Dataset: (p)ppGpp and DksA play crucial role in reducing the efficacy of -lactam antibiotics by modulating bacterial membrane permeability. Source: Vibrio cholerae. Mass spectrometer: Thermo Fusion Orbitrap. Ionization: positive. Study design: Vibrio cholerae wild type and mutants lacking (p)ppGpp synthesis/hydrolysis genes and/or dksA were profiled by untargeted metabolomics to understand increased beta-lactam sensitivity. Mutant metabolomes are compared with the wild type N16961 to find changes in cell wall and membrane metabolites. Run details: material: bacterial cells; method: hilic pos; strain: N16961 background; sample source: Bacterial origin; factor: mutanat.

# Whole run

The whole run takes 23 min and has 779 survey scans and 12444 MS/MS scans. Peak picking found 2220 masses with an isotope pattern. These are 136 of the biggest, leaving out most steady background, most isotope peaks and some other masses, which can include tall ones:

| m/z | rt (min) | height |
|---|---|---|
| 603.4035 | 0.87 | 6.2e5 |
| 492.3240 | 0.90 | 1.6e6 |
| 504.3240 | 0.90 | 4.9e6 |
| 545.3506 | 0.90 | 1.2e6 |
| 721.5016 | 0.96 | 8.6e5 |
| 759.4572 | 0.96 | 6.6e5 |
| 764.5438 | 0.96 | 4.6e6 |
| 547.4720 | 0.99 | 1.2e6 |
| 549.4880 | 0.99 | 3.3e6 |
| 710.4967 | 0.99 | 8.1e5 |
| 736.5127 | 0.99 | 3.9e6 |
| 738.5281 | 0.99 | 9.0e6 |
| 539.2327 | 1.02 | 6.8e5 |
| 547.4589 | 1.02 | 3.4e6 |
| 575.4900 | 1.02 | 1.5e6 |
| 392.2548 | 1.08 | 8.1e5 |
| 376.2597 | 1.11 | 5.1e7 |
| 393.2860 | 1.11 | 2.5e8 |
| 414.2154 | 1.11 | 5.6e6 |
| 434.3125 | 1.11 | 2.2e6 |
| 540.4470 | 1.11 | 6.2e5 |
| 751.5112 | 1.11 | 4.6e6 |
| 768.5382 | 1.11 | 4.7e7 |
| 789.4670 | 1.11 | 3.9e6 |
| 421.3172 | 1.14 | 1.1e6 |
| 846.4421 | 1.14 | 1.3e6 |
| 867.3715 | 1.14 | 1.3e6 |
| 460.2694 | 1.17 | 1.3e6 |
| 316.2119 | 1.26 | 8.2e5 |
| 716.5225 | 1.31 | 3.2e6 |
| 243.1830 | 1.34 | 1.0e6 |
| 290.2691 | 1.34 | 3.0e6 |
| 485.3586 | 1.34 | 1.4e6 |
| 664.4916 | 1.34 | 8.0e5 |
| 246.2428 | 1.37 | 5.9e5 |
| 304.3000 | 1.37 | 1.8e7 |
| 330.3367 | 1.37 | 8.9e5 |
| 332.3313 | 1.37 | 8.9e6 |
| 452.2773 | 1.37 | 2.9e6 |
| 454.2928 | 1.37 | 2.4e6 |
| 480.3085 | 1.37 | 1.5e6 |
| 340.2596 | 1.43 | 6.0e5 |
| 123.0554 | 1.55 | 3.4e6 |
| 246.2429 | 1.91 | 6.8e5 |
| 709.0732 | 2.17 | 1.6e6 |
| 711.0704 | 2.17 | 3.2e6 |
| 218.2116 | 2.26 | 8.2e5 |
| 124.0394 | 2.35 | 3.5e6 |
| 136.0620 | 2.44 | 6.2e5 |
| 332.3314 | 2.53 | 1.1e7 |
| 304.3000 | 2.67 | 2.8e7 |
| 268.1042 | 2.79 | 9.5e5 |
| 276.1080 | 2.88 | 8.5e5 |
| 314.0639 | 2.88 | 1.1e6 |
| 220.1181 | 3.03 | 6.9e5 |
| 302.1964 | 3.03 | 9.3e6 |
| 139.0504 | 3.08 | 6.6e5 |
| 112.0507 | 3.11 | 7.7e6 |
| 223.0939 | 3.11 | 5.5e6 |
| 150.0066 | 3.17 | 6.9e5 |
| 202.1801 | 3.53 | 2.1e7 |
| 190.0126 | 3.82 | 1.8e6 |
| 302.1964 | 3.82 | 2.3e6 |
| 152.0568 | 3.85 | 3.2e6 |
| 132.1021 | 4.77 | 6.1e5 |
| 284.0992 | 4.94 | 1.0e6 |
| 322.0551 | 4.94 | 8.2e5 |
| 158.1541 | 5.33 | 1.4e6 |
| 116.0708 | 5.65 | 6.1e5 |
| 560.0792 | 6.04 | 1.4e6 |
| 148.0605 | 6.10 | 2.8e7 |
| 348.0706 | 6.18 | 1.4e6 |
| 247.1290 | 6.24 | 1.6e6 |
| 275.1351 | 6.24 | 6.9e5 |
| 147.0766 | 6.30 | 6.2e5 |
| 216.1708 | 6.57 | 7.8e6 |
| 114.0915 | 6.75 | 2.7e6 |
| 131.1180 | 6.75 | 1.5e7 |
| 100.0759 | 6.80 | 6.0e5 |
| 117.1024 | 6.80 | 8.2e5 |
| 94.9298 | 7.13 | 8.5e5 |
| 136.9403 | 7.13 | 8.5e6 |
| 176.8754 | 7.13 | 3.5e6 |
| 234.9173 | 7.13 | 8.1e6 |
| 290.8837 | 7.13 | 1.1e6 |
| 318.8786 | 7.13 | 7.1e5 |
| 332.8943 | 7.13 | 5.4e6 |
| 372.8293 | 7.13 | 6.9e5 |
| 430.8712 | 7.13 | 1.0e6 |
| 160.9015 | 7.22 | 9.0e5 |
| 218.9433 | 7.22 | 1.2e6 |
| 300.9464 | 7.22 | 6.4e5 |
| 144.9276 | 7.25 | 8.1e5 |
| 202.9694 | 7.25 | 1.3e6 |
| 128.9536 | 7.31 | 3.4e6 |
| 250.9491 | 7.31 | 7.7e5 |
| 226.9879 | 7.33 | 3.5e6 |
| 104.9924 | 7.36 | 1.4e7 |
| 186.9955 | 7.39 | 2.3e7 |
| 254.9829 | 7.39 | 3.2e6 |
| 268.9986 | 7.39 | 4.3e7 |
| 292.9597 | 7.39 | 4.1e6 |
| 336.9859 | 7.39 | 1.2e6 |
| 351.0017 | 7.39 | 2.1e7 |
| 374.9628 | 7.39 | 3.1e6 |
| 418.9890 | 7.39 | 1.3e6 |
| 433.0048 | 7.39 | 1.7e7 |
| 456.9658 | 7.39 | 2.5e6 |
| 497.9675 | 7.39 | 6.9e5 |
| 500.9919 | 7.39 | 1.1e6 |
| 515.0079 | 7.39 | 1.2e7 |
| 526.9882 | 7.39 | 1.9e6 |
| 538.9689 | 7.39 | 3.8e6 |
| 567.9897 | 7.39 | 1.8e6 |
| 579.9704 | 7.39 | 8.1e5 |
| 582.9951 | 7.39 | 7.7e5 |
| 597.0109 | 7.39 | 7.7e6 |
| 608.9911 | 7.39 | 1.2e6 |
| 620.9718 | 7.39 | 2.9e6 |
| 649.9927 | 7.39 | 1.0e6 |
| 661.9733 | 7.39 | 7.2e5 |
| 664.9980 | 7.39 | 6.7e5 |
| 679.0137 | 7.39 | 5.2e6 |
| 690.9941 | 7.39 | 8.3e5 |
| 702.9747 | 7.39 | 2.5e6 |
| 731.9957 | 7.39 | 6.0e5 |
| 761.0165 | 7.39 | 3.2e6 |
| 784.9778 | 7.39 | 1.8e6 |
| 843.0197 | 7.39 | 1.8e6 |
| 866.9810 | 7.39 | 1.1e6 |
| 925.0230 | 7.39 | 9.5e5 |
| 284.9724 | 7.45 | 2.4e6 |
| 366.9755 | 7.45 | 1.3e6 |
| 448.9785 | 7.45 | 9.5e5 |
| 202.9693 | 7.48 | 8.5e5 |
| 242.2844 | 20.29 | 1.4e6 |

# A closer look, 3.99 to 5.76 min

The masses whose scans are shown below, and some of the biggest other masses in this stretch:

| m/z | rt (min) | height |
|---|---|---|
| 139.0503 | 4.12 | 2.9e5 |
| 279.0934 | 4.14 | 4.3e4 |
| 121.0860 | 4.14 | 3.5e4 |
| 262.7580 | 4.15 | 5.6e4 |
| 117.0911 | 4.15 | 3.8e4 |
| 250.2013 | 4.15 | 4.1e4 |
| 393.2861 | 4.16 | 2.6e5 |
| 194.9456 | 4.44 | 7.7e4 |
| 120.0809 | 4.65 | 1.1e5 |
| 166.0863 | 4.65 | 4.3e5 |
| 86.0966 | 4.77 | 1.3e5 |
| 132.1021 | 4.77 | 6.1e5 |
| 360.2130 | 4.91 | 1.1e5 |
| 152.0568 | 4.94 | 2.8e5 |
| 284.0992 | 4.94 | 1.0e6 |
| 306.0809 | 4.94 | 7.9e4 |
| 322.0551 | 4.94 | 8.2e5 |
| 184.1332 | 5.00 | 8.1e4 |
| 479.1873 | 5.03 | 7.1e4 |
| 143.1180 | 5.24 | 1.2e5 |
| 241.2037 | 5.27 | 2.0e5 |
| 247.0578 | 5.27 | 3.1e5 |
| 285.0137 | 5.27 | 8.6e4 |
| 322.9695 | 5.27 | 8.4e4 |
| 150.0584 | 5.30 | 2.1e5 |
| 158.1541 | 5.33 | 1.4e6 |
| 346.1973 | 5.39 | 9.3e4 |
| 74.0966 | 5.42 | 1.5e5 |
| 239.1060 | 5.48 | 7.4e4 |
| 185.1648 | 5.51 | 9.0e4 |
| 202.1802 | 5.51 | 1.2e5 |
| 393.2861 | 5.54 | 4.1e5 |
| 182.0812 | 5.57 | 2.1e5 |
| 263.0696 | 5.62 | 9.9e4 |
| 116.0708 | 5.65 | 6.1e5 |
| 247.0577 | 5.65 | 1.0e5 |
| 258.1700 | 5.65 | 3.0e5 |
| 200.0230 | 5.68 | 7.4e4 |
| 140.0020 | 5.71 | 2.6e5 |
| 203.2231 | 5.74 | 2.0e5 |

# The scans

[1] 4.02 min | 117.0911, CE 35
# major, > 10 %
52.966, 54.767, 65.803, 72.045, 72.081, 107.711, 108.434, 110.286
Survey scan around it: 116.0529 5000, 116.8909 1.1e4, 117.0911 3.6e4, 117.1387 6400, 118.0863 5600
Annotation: Best ion formula, uncertain: C6H13O2+. Some main peaks are unassigned, so the spectrum may be mixed.

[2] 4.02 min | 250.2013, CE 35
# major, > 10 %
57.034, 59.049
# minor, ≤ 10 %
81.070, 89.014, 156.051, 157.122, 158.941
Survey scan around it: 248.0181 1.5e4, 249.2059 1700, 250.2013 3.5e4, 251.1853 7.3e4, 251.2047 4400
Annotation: Best ion formula, uncertain: C12H28NO4+. Estimated probability 0.67.
Possible structures for C12H24O4 [M+NH4]+ (probability): C=CCOCC(C)OCC(C)OCC(C)O 0.31; 2-[2-(2-prop-2-enoxypropoxy)propoxy]propan-1-ol, C=CCOC(C)COC(C)COC(C)CO 0.05; not listed 0.64
Fragment ions: 57.034 C3H5O+; 59.049 C3H7O+; 81.070 C6H9+; 157.122 C9H17O2+

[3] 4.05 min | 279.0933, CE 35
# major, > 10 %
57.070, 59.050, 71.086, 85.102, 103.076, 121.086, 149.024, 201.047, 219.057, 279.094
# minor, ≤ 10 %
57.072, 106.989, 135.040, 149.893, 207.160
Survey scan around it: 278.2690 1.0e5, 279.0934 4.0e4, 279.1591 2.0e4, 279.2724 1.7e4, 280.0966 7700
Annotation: Best ion formula, uncertain: C18H16OP+.

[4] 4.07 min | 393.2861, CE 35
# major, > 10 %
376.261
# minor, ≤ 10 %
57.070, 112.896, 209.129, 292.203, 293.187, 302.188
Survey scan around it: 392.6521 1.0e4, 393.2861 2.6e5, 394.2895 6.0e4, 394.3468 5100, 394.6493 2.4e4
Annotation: [M+NH4]+ of C21H33N3O3; a weak lead is CC(C)(C)C(=O)Nc1cc(NC(=O)C(C)(C)C)cc(NC(=O)C(C)(C)C)c1 or something close to it. Estimated probability 0.51. Class: Benzene and substituted derivatives.
Possible structures for C21H33N3O3 [M+NH4]+ (probability): CC(C)(C)C(=O)Nc1cc(NC(=O)C(C)(C)C)cc(NC(=O)C(C)(C)C)c1 0.36; not listed 0.64
Fragment ions: 57.070 C4H9+; 209.129 C11H17N2O2+; 376.261 C21H34N3O3+

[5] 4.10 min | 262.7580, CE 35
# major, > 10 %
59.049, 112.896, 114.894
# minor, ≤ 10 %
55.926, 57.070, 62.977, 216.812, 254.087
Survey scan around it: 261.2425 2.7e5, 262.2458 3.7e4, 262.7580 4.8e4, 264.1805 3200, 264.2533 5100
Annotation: No confident formula. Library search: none.

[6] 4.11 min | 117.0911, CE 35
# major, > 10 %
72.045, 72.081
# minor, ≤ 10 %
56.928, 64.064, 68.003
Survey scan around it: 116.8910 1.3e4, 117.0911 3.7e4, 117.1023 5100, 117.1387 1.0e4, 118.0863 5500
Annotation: Best ion formula, uncertain: C6H13O2+. Possibly formed in the source. Some main peaks are unassigned, so the spectrum may be mixed.

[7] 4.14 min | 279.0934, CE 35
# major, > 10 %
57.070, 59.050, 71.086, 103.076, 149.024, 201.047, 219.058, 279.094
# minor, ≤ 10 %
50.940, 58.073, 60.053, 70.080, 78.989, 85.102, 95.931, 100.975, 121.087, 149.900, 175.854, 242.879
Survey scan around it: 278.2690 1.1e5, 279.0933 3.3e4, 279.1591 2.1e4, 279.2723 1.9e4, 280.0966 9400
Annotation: Best ion formula, uncertain: C18H16OP+. The spectrum may be mixed.

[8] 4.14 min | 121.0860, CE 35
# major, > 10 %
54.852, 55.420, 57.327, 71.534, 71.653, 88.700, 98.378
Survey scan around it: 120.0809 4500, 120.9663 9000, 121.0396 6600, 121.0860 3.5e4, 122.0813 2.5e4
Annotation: Best ion formula, uncertain: C5H13O3+. This scan alone may not settle the call. Some main peaks are unassigned, so the spectrum may be mixed.

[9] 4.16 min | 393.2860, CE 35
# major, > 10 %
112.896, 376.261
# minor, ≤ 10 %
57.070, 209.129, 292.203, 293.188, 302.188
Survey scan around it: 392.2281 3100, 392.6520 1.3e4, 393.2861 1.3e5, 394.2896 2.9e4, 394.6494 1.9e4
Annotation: [M+NH4]+ of C21H33N3O3; a weak lead is CC(C)(C)C(=O)Nc1cc(NC(=O)C(C)(C)C)cc(NC(=O)C(C)(C)C)c1 or something close to it. Estimated probability 0.51. Class: Benzene and substituted derivatives.
Possible structures for C21H33N3O3 [M+NH4]+ (probability): CC(C)(C)C(=O)Nc1cc(NC(=O)C(C)(C)C)cc(NC(=O)C(C)(C)C)c1 0.36; not listed 0.64
Fragment ions: 57.070 C4H9+; 209.129 C11H17N2O2+; 376.261 C21H34N3O3+

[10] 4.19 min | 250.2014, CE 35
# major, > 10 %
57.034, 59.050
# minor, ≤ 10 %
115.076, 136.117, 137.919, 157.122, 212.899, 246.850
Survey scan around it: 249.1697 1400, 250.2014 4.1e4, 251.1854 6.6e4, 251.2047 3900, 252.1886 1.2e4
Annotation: Best ion formula, uncertain: C12H28NO4+. Estimated probability 0.67.
Possible structures for C12H24O4 [M+NH4]+ (probability): C=CCOCC(C)OCC(C)OCC(C)O 0.31; 2-[2-(2-prop-2-enoxypropoxy)propoxy]propan-1-ol, C=CCOC(C)COC(C)COC(C)CO 0.05; not listed 0.64
Fragment ions: 57.034 C3H5O+; 59.050 C3H7O+; 115.076 C6H11O2+; 157.122 C9H17O2+

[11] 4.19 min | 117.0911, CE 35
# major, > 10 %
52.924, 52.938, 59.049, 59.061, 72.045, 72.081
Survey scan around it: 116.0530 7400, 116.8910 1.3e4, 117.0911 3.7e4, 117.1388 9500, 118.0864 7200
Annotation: Best ion formula, uncertain: C6H13O2+. Possibly formed in the source. Some main peaks are unassigned, so the spectrum may be mixed.

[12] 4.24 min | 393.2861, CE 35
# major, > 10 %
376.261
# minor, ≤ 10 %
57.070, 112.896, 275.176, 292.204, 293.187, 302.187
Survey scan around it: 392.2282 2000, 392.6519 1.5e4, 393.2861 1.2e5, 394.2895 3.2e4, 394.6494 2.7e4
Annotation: [M+NH4]+ of C21H33N3O3; a weak lead is CC(C)(C)C(=O)Nc1cc(NC(=O)C(C)(C)C)cc(NC(=O)C(C)(C)C)c1 or something close to it. Estimated probability 0.51. Class: Benzene and substituted derivatives.
Possible structures for C21H33N3O3 [M+NH4]+ (probability): CC(C)(C)C(=O)Nc1cc(NC(=O)C(C)(C)C)cc(NC(=O)C(C)(C)C)c1 0.36; not listed 0.64
Fragment ions: 57.070 C4H9+; 376.261 C21H34N3O3+

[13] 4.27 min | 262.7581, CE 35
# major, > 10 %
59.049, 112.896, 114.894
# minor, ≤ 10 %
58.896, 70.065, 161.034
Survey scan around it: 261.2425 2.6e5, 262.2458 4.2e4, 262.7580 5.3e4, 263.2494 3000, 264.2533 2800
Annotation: No confident formula. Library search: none.

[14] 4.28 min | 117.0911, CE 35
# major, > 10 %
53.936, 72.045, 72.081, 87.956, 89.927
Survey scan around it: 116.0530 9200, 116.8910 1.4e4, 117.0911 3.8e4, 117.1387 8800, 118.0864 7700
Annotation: C6H13O2+; most likely C6H12O2 as [M+H]+. No structure assigned. Some main peaks are unassigned, so the spectrum may be mixed.

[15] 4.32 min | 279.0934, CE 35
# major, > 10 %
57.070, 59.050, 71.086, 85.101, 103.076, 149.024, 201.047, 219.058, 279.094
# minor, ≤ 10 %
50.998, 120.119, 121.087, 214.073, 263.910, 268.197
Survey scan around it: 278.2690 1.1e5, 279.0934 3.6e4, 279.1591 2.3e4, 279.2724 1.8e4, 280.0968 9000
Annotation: Best ion formula, uncertain: C18H16OP+. The spectrum may be mixed.

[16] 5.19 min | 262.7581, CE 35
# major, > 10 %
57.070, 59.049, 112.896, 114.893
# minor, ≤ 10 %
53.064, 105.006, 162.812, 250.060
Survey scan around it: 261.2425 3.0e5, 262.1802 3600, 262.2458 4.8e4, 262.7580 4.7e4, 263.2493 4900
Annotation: No confident formula. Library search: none. The spectrum may be mixed.

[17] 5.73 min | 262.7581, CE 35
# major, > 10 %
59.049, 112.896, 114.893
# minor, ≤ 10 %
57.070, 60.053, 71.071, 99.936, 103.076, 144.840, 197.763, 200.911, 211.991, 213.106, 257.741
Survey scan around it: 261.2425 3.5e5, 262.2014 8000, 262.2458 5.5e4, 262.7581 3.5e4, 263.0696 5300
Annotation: No confident formula. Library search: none. The spectrum may be mixed.

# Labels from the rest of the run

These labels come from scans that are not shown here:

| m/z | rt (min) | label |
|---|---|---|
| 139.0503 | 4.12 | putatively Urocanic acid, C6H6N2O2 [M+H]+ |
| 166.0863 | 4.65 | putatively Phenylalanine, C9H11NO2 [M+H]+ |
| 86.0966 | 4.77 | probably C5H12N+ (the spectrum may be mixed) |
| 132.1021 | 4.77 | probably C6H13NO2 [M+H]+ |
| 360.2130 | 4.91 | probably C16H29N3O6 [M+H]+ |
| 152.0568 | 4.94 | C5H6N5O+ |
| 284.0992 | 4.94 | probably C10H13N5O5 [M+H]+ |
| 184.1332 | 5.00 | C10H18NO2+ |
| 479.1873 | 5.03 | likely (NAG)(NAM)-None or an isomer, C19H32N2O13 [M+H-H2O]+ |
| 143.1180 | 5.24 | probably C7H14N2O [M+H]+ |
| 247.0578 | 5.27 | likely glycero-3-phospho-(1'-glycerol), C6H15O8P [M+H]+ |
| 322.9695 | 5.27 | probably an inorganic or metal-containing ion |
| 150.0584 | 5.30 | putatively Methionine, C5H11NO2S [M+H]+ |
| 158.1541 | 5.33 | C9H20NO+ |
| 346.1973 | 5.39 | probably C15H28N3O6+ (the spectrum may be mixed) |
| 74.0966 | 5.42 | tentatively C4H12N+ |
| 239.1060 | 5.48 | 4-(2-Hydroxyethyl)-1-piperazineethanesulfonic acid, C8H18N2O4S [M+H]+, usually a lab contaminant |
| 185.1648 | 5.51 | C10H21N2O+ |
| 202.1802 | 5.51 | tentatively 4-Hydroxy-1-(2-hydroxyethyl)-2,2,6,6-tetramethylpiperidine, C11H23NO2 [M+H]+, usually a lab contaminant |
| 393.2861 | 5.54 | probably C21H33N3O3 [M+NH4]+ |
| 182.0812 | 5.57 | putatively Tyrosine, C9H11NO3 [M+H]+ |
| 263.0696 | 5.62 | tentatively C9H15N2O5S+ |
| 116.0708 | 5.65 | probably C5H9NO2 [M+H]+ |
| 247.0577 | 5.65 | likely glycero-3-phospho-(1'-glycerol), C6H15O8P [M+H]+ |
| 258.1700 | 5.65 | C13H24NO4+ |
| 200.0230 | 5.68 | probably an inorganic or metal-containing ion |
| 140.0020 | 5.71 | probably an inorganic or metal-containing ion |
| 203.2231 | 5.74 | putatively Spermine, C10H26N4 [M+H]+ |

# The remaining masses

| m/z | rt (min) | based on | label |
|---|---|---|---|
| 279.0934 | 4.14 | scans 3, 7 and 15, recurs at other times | tentatively C18H16OP+ (perhaps background, or a peak's tail) |
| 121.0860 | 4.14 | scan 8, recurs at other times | tentatively C5H13O3+ (the spectrum may be mixed) (perhaps background, or a peak's tail) |
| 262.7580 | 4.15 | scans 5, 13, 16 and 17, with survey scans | probably an isotope peak of 260.7609 |
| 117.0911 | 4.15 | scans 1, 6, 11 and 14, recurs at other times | probably C6H12O2 [M+H]+ (the spectrum may be mixed) (perhaps background, or a peak's tail) |
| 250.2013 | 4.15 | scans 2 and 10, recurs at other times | tentatively C12H28NO4+ (perhaps background, or a peak's tail) |
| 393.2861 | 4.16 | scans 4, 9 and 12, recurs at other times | tentatively CC(C)(C)C(=O)Nc1cc(NC(=O)C(C)(C)C)cc(NC(=O)C(C)(C)C)c1 or an isomer, C21H33N3O3 [M+NH4]+, usually a lab contaminant (perhaps background, or a peak's tail) |
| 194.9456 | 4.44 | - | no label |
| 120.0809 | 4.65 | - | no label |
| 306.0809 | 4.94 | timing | probably [M+Na]+ of the molecule that gives 284.0992 (C10H13N5O5) |
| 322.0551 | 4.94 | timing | probably [M+K]+ of the molecule that gives 284.0992 (C10H13N5O5) |
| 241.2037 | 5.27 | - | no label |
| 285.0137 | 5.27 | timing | probably [M+K]+ of the molecule that gives 247.0578 (likely glycero-3-phospho-(1'-glycerol)) |

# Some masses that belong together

- At 4.94 min, 3 masses probably come from one molecule, C10H13N5O5: 284.0992 [M+H]+, 306.0809 [M+Na]+ and 322.0551 [M+K]+.
- At 5.27 min, 2 masses probably come from one molecule, likely glycero-3-phospho-(1'-glycerol) (C6H15O8P): 247.0578 [M+H]+ and 285.0137 [M+K]+.